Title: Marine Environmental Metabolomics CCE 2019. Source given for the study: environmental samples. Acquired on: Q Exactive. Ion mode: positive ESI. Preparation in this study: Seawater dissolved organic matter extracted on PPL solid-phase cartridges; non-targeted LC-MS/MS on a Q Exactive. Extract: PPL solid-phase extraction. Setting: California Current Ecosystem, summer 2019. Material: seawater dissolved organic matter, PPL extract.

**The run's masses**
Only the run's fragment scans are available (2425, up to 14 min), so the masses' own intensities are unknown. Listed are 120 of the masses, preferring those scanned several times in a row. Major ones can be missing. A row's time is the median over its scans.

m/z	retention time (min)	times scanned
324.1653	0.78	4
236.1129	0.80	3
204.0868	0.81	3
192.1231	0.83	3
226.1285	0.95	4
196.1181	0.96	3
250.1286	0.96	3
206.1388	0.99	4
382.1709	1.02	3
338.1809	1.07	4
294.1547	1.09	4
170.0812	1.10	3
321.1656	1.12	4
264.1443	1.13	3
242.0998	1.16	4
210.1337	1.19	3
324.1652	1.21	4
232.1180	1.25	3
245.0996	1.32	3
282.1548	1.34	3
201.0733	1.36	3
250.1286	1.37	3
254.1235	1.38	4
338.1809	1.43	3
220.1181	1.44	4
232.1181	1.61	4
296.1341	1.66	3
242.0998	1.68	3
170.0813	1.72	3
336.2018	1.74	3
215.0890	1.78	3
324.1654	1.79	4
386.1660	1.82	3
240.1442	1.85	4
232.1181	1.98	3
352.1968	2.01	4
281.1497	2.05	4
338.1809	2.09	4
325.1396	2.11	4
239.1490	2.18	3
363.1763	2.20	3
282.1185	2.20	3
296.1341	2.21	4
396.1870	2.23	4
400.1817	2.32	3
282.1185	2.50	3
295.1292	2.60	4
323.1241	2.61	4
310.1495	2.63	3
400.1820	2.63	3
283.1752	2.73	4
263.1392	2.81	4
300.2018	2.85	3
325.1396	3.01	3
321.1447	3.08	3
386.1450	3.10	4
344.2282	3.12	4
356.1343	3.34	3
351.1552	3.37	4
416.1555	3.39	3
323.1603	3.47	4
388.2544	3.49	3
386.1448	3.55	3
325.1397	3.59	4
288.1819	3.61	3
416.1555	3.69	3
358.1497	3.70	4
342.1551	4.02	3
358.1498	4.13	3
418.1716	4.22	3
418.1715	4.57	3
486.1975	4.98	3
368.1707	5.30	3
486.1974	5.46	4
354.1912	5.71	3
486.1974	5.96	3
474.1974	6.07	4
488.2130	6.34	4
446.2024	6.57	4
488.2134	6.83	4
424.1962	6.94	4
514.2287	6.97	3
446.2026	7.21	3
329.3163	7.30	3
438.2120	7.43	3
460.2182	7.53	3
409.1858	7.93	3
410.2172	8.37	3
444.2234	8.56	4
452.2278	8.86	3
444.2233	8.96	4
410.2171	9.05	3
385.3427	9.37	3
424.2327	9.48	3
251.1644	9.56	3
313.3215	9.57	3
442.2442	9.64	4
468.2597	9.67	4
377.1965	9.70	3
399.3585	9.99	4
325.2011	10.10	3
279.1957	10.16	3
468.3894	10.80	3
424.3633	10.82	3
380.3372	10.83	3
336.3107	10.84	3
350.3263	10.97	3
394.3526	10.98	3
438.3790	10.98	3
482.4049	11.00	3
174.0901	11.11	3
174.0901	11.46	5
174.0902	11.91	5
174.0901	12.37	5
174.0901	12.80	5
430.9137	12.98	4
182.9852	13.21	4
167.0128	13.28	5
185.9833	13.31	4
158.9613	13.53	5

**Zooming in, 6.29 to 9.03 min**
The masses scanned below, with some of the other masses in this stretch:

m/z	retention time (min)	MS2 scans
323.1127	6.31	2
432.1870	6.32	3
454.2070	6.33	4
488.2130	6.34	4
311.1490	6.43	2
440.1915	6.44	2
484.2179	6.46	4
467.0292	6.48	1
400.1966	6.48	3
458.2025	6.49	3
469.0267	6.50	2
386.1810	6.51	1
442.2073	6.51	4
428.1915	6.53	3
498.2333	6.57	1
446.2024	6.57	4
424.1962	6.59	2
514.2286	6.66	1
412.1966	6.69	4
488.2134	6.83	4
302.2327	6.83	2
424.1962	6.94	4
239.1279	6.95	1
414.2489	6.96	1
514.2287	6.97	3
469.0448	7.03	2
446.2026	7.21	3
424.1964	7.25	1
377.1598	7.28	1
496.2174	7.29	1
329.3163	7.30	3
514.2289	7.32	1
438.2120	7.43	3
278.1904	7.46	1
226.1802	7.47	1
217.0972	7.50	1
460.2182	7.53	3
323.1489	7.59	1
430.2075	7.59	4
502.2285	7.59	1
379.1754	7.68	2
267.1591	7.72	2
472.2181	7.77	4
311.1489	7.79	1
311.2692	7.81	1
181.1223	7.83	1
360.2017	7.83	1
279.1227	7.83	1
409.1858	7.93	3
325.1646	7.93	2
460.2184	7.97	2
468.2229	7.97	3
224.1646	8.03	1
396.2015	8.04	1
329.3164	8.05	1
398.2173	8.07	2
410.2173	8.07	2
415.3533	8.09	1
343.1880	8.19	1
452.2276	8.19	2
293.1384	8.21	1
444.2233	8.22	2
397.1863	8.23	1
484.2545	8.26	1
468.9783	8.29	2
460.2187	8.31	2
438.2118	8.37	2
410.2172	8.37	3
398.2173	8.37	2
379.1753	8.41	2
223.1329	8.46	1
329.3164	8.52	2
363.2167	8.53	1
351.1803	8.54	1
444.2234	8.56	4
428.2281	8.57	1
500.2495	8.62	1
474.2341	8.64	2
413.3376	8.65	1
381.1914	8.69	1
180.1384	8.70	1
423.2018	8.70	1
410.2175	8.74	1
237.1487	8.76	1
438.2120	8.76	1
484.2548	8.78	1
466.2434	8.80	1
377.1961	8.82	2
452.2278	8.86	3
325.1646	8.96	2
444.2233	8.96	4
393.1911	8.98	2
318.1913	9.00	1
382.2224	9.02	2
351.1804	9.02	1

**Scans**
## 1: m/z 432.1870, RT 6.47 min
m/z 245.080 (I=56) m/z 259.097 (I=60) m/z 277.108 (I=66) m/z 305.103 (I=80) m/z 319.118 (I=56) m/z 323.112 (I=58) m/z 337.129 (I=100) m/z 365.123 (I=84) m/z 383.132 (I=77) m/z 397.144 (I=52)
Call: Ion C19H30NO10+, likely [M+NH4]+ of C19H26O10; structure open.
Peak assignments:
- 365.123 = C18H21O8+
- 337.129 = C17H21O7+
- 323.112 = C16H19O7+
- 319.118 = C17H19O6+
- 305.103 = C16H17O6+

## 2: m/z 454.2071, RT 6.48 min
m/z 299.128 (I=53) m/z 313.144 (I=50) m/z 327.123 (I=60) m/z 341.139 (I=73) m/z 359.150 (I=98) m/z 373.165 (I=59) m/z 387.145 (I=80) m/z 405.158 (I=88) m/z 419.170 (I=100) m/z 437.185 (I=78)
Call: Ion C22H32NO9+, likely [M+NH4]+ of C22H28O9; structure open.
Peak assignments:
- 419.170 = C22H27O8+
- 387.145 = C21H23O7+
- 373.165 = C21H25O6+
- 359.150 = C20H23O6+
- 341.139 = C20H21O5+
- 327.123 = C19H19O5+
- 313.144 = C19H21O4+

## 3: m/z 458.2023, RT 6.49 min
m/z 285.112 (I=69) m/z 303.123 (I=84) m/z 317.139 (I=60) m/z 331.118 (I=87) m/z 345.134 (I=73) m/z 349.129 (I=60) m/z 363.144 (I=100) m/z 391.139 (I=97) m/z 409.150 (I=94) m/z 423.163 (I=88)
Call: Ion C21H32NO10+, likely [M+NH4]+ of C21H28O10; structure open.
Peak assignments:
- 409.150 = C20H25O9+
- 363.144 = C19H23O7+
- 349.129 = C18H21O7+
- 345.134 = C19H21O6+
- 331.118 = C18H19O6+
- 317.139 = C18H21O5+

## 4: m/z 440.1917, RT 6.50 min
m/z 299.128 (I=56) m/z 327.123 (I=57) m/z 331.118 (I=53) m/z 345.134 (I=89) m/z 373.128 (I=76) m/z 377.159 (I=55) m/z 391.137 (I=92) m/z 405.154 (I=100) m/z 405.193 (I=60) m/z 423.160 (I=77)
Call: Composition C21H30NO9+; not identified further.
Peak assignments:
- 405.154 = C21H25O8+
- 373.128 = C20H21O7+
- 345.134 = C19H21O6+
- 331.118 = C18H19O6+
- 327.123 = C19H19O5+
- 299.128 = C18H19O4+

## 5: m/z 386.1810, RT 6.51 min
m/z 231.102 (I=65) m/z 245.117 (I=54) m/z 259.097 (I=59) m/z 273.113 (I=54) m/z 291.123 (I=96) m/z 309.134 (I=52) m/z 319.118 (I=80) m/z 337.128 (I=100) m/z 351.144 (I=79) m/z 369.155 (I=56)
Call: Ion C18H28NO8+, likely [M+NH4]+ of C18H24O8; structure open.
Peak assignments:
- 369.155 = C18H25O8+
- 351.144 = C18H23O7+
- 337.128 = C17H21O7+
- 319.118 = C17H19O6+
- 309.134 = C16H21O6+
- 291.123 = C16H19O5+
- 273.113 = C16H17O4+
- 259.097 = C15H15O4+
- 245.117 = C15H17O3+

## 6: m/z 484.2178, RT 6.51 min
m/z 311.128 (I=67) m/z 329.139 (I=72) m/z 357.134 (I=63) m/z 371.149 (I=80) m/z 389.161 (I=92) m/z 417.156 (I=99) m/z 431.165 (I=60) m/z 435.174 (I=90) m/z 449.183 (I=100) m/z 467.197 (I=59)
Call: Ion C23H34NO10+, likely [M+NH4]+ of C23H30O10; structure open.
Peak assignments:
- 449.183 = C23H29O9+
- 417.156 = C22H25O8+
- 389.161 = C21H25O7+
- 371.149 = C21H23O6+
- 357.134 = C20H21O6+

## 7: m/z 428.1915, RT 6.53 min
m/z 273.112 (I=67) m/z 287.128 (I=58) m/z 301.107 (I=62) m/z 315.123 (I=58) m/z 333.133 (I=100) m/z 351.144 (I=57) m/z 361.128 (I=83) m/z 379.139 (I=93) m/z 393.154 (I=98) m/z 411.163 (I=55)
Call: Ion C20H30NO9+, likely [M+NH4]+ of C20H26O9; structure open.
Peak assignments:
- 379.139 = C19H23O8+
- 351.144 = C18H23O7+
- 333.133 = C18H21O6+
- 315.123 = C18H19O5+
- 301.107 = C17H17O5+
- 287.128 = C17H19O4+

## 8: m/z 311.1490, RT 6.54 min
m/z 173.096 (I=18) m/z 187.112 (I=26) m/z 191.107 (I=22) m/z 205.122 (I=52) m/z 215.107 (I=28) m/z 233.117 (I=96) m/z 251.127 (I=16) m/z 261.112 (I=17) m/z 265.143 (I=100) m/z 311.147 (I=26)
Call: Ion C16H23O6+, likely [M+H]+ of C16H22O6; structure open.
Peak assignments:
- 311.147 = C16H23O6+ precursor
- 265.143 = C15H21O4+
- 261.112 = C15H17O4+
- 233.117 = C14H17O3+
- 215.107 = C14H15O2+
- 205.122 = C13H17O2+
- 191.107 = C12H15O2+
- 187.112 = C13H15O+
- 173.096 = C12H13O+

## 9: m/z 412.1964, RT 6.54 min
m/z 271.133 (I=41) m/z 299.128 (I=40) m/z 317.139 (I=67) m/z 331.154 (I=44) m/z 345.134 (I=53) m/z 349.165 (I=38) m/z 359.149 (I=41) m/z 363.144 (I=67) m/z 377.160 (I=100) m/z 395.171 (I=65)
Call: Ion C20H30NO8+, likely [M+NH4]+ of C20H26O8; structure open.
Peak assignments:
- 395.171 = C20H27O8+
- 377.160 = C20H25O7+
- 363.144 = C19H23O7+
- 359.149 = C20H23O6+
- 349.165 = C19H25O6+
- 345.134 = C19H21O6+
- 331.154 = C19H23O5+
- 317.139 = C18H21O5+
- 299.128 = C18H19O4+
- 271.133 = C17H19O3+

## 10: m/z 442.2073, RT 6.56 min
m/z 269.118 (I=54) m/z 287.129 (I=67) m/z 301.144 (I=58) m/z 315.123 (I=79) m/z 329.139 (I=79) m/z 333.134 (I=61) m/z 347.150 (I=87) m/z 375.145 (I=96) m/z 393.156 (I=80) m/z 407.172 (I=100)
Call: Ion C21H32NO9+, likely [M+NH4]+ of C21H28O9; structure open.
Peak assignments:
- 407.172 = C21H27O8+
- 393.156 = C20H25O8+
- 375.145 = C20H23O7+
- 347.150 = C19H23O6+
- 333.134 = C18H21O6+
- 329.139 = C19H21O5+
- 315.123 = C18H19O5+
- 301.144 = C18H21O4+

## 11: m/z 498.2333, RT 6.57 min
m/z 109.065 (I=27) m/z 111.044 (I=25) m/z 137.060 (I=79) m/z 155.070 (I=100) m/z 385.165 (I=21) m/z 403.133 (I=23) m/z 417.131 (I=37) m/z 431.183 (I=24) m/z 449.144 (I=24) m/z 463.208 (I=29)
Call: Ion C24H36NO10+, likely [M+NH4]+ of C24H32O10; structure open.
Peak assignments:
- 385.165 = C22H25O6+
- 155.070 = C8H11O3+
- 137.060 = C8H9O2+
- 111.044 = C6H7O2+
- 109.065 = C7H9O+

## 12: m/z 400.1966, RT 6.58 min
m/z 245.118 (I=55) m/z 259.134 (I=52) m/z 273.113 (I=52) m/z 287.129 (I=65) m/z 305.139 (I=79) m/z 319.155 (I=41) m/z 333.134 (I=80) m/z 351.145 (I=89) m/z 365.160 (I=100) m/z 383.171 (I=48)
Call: Ion C19H30NO8+, likely [M+NH4]+ of C19H26O8; structure open.
Peak assignments:
- 383.171 = C19H27O8+
- 365.160 = C19H25O7+
- 351.145 = C18H23O7+
- 333.134 = C18H21O6+
- 319.155 = C18H23O5+
- 305.139 = C17H21O5+
- 287.129 = C17H19O4+
- 273.113 = C16H17O4+
- 259.134 = C16H19O3+

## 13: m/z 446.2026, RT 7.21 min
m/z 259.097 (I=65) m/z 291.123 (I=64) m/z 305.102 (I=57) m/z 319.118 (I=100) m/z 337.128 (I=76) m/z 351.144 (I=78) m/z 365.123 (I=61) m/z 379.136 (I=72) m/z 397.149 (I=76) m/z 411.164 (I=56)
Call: Ion C20H32NO10+, likely [M+NH4]+ of C20H28O10; structure open.
Peak assignments:
- 365.123 = C18H21O8+
- 337.128 = C17H21O7+
- 319.118 = C17H19O6+

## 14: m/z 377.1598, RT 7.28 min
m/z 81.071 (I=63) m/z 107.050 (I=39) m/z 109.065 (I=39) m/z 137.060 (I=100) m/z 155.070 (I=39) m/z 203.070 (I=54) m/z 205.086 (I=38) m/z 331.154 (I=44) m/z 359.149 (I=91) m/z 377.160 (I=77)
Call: Composition C20H25O7+; not identified further. May be an in-source fragment.
Peak assignments:
- 377.160 = C20H25O7+ precursor
- 331.154 = C19H23O5+
- 205.086 = C12H13O3+
- 203.070 = C12H11O3+
- 155.070 = C8H11O3+
- 137.060 = C8H9O2+
- 109.065 = C7H9O+
- 107.050 = C7H7O+
- 81.071 = C6H9+

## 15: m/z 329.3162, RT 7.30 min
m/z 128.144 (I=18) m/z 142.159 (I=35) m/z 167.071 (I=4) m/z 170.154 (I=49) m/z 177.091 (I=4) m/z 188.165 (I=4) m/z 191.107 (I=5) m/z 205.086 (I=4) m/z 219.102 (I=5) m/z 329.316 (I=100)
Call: Ion C19H41N2O2+, likely [M+H]+ of C19H40N2O2; structure open.
Peak assignments:
- 329.316 = C19H41N2O2+ precursor
- 188.165 = C10H22NO2+
- 170.154 = C10H20NO+
- 142.159 = C9H20N+
- 128.144 = C8H18N+

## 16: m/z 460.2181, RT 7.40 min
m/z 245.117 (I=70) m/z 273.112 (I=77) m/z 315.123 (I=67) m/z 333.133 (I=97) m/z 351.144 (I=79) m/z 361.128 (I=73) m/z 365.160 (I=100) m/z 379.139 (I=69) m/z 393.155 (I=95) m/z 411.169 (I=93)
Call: Ion C21H34NO10+, likely [M+NH4]+ of C21H30O10; structure open.
Peak assignments:
- 393.155 = C20H25O8+
- 365.160 = C19H25O7+
- 361.128 = C19H21O7+
- 351.144 = C18H23O7+
- 333.133 = C18H21O6+
- 315.123 = C18H19O5+
- 245.117 = C15H17O3+

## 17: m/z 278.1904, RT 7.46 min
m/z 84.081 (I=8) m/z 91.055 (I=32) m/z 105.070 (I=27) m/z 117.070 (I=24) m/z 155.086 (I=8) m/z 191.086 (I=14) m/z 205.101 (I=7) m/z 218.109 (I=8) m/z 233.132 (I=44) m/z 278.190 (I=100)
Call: Putatively Amitriptyline (C20H23N, [M+H]+): CN(C)CCC=C1c2ccccc2CCc2ccccc21.
Peak assignments:
- 278.190 = C20H24N+ precursor
- 233.132 = C18H17+
- 218.109 = C17H14+•
- 205.101 = C16H13+ from *C=C1c2ccccc2CCc2ccccc21
- 191.086 = C15H11+
- 155.086 = C12H11+
- 117.070 = C9H9+
- 105.070 = C8H9+
- 91.055 = C7H7+ benzyl/tropylium
- 84.081 = C5H10N+

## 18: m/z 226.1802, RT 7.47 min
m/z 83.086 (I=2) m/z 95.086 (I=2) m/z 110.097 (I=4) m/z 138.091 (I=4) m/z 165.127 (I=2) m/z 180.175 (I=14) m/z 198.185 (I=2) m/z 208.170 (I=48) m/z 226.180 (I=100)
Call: Ion C13H24NO2+, likely [M+H]+ of C13H23NO2; structure open.
Peak assignments:
- 226.180 = C13H24NO2+ precursor
- 208.170 = C13H22NO+
- 198.185 = C12H24NO+
- 180.175 = C12H22N+
- 138.091 = C8H12NO+
- 110.097 = C7H12N+
- 83.086 = C6H11+

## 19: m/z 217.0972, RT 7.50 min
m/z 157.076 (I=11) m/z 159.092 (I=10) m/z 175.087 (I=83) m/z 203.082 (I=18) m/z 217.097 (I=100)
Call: Ion C12H13N2O2+, likely [M+H]+ of C12H12N2O2; structure open.
Peak assignments:
- 217.097 = C12H13N2O2+ precursor
- 203.082 = C11H11N2O2+
- 175.087 = C10H11N2O+
- 159.092 = C10H11N2+
- 157.076 = C10H9N2+

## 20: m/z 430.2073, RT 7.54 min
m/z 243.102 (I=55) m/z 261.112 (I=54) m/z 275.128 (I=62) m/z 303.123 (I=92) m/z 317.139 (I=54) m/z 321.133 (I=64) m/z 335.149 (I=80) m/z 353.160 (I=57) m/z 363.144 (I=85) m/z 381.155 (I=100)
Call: Ion C20H32NO9+, likely [M+NH4]+ of C20H28O9; structure open.
Peak assignments:
- 381.155 = C19H25O8+
- 353.160 = C18H25O7+
- 335.149 = C18H23O6+
- 321.133 = C17H21O6+
- 317.139 = C18H21O5+
- 303.123 = C17H19O5+

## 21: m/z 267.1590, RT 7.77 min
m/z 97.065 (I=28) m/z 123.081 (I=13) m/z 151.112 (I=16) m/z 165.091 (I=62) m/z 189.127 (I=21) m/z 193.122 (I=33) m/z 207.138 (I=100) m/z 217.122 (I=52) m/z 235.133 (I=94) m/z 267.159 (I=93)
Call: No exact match. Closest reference: Methyl jasmonate, CCC=CCC1C(=O)CCC1CC(=O)OC ([M+H]+ 225.1485), shifted by +42.0106 (+C2H2O). So [M+H]+ of C15H22O4. The formula is firmer than the structure.
Peak assignments:
- 267.159 = C15H23O4+ precursor
- 235.133 = C14H19O3+
- 217.122 = C14H17O2+
- 207.138 = C13H19O2+
- 193.122 = C12H17O2+
- 189.127 = C13H17O+
- 165.091 = C10H13O2+
- 151.112 = C10H15O+
- 123.081 = C8H11O+
- 97.065 = C6H9O+

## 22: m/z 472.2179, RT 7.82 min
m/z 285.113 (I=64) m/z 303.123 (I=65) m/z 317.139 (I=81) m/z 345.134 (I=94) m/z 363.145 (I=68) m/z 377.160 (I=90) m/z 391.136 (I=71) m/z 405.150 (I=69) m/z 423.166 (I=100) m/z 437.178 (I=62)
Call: Ion C22H34NO10+, likely [M+NH4]+ of C22H30O10; structure open.
Peak assignments:
- 423.166 = C21H27O9+
- 377.160 = C20H25O7+
- 363.145 = C19H23O7+
- 345.134 = C19H21O6+

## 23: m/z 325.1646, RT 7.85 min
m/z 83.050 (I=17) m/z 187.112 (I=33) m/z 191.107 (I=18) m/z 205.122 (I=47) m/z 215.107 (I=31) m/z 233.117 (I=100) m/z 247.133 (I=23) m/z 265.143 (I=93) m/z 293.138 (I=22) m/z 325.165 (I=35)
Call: Ion C17H25O6+, likely [M+H]+ of C17H24O6; structure open.
Peak assignments:
- 325.165 = C17H25O6+ precursor
- 265.143 = C15H21O4+
- 247.133 = C15H19O3+
- 233.117 = C14H17O3+
- 215.107 = C14H15O2+
- 205.122 = C13H17O2+
- 191.107 = C12H15O2+
- 187.112 = C13H15O+
- 83.050 = C5H7O+

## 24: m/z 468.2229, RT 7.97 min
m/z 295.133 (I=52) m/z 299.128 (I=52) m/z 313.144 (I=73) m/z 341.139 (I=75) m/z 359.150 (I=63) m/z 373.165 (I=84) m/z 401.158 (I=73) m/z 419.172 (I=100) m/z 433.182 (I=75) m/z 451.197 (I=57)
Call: Ion C23H34NO9+, likely [M+NH4]+ of C23H30O9; structure open.
Peak assignments:
- 451.197 = C23H31O9+
- 419.172 = C22H27O8+
- 373.165 = C21H25O6+
- 359.150 = C20H23O6+
- 341.139 = C20H21O5+

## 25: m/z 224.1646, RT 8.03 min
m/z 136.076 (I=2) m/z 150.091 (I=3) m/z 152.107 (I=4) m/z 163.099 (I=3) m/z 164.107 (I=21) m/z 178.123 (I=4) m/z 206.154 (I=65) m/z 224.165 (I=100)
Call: Ion C13H22NO2+, likely [M+H]+ of C13H21NO2; structure open.
Peak assignments:
- 224.165 = C13H22NO2+ precursor
- 206.154 = C13H20NO+
- 178.123 = C11H16NO+
- 164.107 = C10H14NO+
- 152.107 = C9H14NO+
- 150.091 = C9H12NO+

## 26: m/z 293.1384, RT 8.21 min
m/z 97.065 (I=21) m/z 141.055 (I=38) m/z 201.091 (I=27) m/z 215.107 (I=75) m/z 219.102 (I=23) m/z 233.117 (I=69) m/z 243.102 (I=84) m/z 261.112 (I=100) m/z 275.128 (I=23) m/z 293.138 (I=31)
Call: Composition C16H21O5+; not identified further.
Peak assignments:
- 293.138 = C16H21O5+ precursor
- 275.128 = C16H19O4+
- 261.112 = C15H17O4+
- 243.102 = C15H15O3+
- 233.117 = C14H17O3+
- 219.102 = C13H15O3+
- 215.107 = C14H15O2+
- 201.091 = C13H13O2+
- 141.055 = C7H9O3+
- 97.065 = C6H9O+

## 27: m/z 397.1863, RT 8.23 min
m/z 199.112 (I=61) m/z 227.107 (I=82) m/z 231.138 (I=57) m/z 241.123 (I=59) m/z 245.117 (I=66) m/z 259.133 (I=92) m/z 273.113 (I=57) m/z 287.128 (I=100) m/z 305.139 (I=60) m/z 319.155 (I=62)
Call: Ion C20H29O8+, likely [M+H]+ of C20H28O8; structure open.
Peak assignments:
- 319.155 = C18H23O5+
- 305.139 = C17H21O5+
- 287.128 = C17H19O4+
- 259.133 = C16H19O3+
- 245.117 = C15H17O3+
- 231.138 = C15H19O2+
- 199.112 = C14H15O+

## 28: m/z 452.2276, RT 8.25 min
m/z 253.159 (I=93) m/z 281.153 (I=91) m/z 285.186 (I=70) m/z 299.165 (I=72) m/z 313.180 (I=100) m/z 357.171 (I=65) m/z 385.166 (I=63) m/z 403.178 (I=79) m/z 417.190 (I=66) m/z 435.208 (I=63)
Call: Ion C23H34NO8+, likely [M+NH4]+ of C23H30O8; structure open.
Peak assignments:
- 403.178 = C22H27O7+
- 385.166 = C22H25O6+
- 357.171 = C21H25O5+
- 313.180 = C20H25O3+
- 299.165 = C19H23O3+
- 285.186 = C19H25O2+
- 253.159 = C18H21O+

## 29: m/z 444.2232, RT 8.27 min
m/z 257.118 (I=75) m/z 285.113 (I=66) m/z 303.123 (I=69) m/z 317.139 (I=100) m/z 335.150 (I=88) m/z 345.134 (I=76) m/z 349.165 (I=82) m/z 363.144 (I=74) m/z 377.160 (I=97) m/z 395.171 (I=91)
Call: Ion C21H34NO9+, likely [M+NH4]+ of C21H30O9; structure open.
Peak assignments:
- 395.171 = C20H27O8+
- 377.160 = C20H25O7+
- 363.144 = C19H23O7+
- 349.165 = C19H25O6+
- 345.134 = C19H21O6+
- 335.150 = C18H23O6+
- 317.139 = C18H21O5+

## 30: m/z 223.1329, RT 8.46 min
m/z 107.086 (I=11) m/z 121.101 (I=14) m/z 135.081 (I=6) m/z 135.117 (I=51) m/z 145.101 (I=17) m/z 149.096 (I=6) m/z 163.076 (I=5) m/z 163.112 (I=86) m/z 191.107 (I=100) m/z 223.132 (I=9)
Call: Composition C13H19O3+; not identified further.
Peak assignments:
- 223.132 = C13H19O3+ precursor
- 191.107 = C12H15O2+
- 163.112 = C11H15O+
- 163.076 = C10H11O2+
- 149.096 = C10H13O+
- 145.101 = C11H13+
- 135.117 = C10H15+
- 135.081 = C9H11O+
- 121.101 = C9H13+
- 107.086 = C8H11+

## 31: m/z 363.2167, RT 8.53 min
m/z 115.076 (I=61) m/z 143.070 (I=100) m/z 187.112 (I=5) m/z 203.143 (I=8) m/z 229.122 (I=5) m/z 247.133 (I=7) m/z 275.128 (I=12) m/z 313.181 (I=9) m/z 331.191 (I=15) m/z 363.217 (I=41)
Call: Composition C21H31O5+; not identified further.
Peak assignments:
- 363.217 = C21H31O5+ precursor
- 331.191 = C20H27O4+
- 313.181 = C20H25O3+
- 275.128 = C16H19O4+
- 247.133 = C15H19O3+
- 229.122 = C15H17O2+
- 203.143 = C14H19O+
- 187.112 = C13H15O+
- 143.070 = C7H11O3+
- 115.076 = C6H11O2+

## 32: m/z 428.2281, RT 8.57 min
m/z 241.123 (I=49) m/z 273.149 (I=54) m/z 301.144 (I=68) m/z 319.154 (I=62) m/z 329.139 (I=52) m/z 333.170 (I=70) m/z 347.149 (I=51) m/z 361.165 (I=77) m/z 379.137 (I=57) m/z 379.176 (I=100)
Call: Ion C21H34NO8+, likely [M+NH4]+ of C21H30O8; structure open.
Peak assignments:
- 379.176 = C20H27O7+
- 361.165 = C20H25O6+
- 347.149 = C19H23O6+
- 333.170 = C19H25O5+
- 329.139 = C19H21O5+
- 319.154 = C18H23O5+
- 301.144 = C18H21O4+

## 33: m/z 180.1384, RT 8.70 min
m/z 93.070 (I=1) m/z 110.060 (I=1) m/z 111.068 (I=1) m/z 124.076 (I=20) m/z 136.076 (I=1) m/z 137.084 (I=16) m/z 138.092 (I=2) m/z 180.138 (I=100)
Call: Composition C11H18NO+; not identified further.
Peak assignments:
- 180.138 = C11H18NO+ precursor
- 138.092 = C8H12NO+
- 137.084 = C8H11NO+•
- 136.076 = C8H10NO+
- 124.076 = C7H10NO+
- 110.060 = C6H8NO+

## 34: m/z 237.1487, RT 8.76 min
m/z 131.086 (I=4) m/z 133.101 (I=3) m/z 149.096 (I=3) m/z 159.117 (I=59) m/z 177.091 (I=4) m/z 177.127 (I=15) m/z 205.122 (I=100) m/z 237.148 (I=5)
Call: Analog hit: Methyl jasmonate | CCC=CCC1C(=O)CCC1CC(=O)OC | [M+H]+ | delta +12.0000 | +C. Ion C14H21O3+, neutral C14H20O3. The link is tentative.
Peak assignments:
- 237.148 = C14H21O3+ precursor
- 205.122 = C13H17O2+
- 177.127 = C12H17O+
- 177.091 = C11H13O2+
- 159.117 = C12H15+
- 149.096 = C10H13O+
- 133.101 = C10H13+
- 131.086 = C10H11+

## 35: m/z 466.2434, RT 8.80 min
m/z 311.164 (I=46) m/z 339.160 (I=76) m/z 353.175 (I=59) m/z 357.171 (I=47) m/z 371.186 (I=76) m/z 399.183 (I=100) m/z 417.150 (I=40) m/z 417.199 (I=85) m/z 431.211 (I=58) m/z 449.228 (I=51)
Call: Ion C24H36NO8+, likely [M+NH4]+ of C24H32O8; structure open.
Peak assignments:
- 399.183 = C23H27O6+
- 371.186 = C22H27O5+
- 357.171 = C21H25O5+
- 353.175 = C22H25O4+
- 339.160 = C21H23O4+

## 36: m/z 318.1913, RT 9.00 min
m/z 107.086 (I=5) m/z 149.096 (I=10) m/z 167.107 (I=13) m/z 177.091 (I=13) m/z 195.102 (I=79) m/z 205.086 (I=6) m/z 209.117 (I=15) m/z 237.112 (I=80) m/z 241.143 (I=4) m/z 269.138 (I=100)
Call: Ion C15H28NO6+, likely [M+NH4]+ of C15H24O6; structure open.
Peak assignments:
- 269.138 = C14H21O5+
- 237.112 = C13H17O4+
- 209.117 = C12H17O3+
- 205.086 = C12H13O3+
- 167.107 = C10H15O2+
- 149.096 = C10H13O+
- 107.086 = C8H11+

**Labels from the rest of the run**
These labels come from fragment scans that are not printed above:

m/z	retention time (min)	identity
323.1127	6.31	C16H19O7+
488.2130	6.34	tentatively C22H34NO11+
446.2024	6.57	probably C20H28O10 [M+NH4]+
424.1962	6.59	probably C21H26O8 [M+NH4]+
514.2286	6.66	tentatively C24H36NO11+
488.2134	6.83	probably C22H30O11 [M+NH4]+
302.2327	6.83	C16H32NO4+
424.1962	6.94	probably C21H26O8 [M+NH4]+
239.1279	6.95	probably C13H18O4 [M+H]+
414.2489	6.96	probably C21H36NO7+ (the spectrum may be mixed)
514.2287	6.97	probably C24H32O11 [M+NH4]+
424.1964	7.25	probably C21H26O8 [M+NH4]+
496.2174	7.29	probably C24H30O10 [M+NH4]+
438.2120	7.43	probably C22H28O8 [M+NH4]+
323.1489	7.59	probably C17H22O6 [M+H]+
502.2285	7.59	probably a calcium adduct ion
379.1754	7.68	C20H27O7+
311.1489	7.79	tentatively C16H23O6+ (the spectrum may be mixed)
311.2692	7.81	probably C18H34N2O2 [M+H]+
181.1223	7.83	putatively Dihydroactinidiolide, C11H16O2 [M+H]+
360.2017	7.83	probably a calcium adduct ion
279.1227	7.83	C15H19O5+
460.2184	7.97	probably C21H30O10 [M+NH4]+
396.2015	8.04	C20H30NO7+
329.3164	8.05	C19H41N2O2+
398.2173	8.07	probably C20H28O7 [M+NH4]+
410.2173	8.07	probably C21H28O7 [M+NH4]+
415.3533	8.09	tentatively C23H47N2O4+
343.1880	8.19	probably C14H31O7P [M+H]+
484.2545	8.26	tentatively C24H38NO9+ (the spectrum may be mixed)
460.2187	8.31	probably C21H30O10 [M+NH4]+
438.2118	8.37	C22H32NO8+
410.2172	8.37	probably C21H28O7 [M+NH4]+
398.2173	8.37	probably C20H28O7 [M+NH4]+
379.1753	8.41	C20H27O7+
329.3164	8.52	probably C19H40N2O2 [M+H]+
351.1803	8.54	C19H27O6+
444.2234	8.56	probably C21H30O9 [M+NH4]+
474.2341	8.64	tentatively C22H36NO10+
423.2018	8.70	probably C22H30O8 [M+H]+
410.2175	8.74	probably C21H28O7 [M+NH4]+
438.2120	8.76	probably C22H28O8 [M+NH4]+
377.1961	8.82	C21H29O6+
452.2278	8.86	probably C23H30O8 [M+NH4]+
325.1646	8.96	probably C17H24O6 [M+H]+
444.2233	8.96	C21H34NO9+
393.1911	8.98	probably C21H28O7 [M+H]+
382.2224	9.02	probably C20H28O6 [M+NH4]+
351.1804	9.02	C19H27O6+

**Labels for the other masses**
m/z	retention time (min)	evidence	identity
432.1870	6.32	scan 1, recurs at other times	probably C19H26O10 [M+NH4]+ (perhaps background, or a peak's tail)
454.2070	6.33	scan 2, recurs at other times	probably C22H28O9 [M+NH4]+ (perhaps background, or a peak's tail)
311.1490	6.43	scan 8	probably C16H22O6 [M+H]+
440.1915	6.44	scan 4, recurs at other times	C21H30NO9+ (perhaps background, or a peak's tail)
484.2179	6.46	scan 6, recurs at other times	probably C23H30O10 [M+NH4]+ (perhaps background, or a peak's tail)
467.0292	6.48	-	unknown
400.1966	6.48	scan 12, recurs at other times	probably C19H26O8 [M+NH4]+ (perhaps background, or a peak's tail)
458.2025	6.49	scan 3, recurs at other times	probably C21H28O10 [M+NH4]+ (perhaps background, or a peak's tail)
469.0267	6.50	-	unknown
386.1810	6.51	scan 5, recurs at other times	probably C18H24O8 [M+NH4]+ (perhaps background, or a peak's tail)
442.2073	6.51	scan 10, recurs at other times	probably C21H28O9 [M+NH4]+ (perhaps background, or a peak's tail)
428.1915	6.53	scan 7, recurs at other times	probably C20H26O9 [M+NH4]+ (perhaps background, or a peak's tail)
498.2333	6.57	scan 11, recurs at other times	probably C24H32O10 [M+NH4]+ (perhaps background, or a peak's tail)
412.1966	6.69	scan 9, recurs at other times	probably C20H26O8 [M+NH4]+ (perhaps background, or a peak's tail)
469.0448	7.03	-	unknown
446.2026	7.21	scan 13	probably C20H28O10 [M+NH4]+
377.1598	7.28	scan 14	C20H25O7+
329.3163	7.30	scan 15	probably C19H40N2O2 [M+H]+
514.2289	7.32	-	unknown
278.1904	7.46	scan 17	putatively Amitriptyline, C20H23N [M+H]+
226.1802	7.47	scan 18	probably C13H23NO2 [M+H]+
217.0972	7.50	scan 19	probably C12H12N2O2 [M+H]+
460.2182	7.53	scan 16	probably C21H30O10 [M+NH4]+
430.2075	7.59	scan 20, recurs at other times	probably C20H28O9 [M+NH4]+ (perhaps background, or a peak's tail)
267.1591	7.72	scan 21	probably C15H22O4 [M+H]+
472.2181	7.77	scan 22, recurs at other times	probably C22H30O10 [M+NH4]+ (perhaps background, or a peak's tail)
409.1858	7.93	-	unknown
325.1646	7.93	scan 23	probably C17H24O6 [M+H]+
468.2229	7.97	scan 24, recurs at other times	probably C23H30O9 [M+NH4]+ (perhaps background, or a peak's tail)
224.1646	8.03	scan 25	probably C13H21NO2 [M+H]+
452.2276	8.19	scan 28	probably C23H30O8 [M+NH4]+
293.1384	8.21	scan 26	C16H21O5+
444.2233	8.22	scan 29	probably C21H30O9 [M+NH4]+
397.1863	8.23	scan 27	probably C20H28O8 [M+H]+
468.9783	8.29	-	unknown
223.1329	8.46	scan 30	C13H19O3+
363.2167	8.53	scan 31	C21H31O5+
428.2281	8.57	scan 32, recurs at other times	probably C21H30O8 [M+NH4]+ (perhaps background, or a peak's tail)
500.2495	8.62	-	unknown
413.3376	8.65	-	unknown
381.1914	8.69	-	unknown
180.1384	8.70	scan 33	C11H18NO+
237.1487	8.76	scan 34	probably C14H20O3 [M+H]+
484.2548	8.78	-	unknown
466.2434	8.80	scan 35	probably C24H32O8 [M+NH4]+
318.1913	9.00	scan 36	probably C15H24O6 [M+NH4]+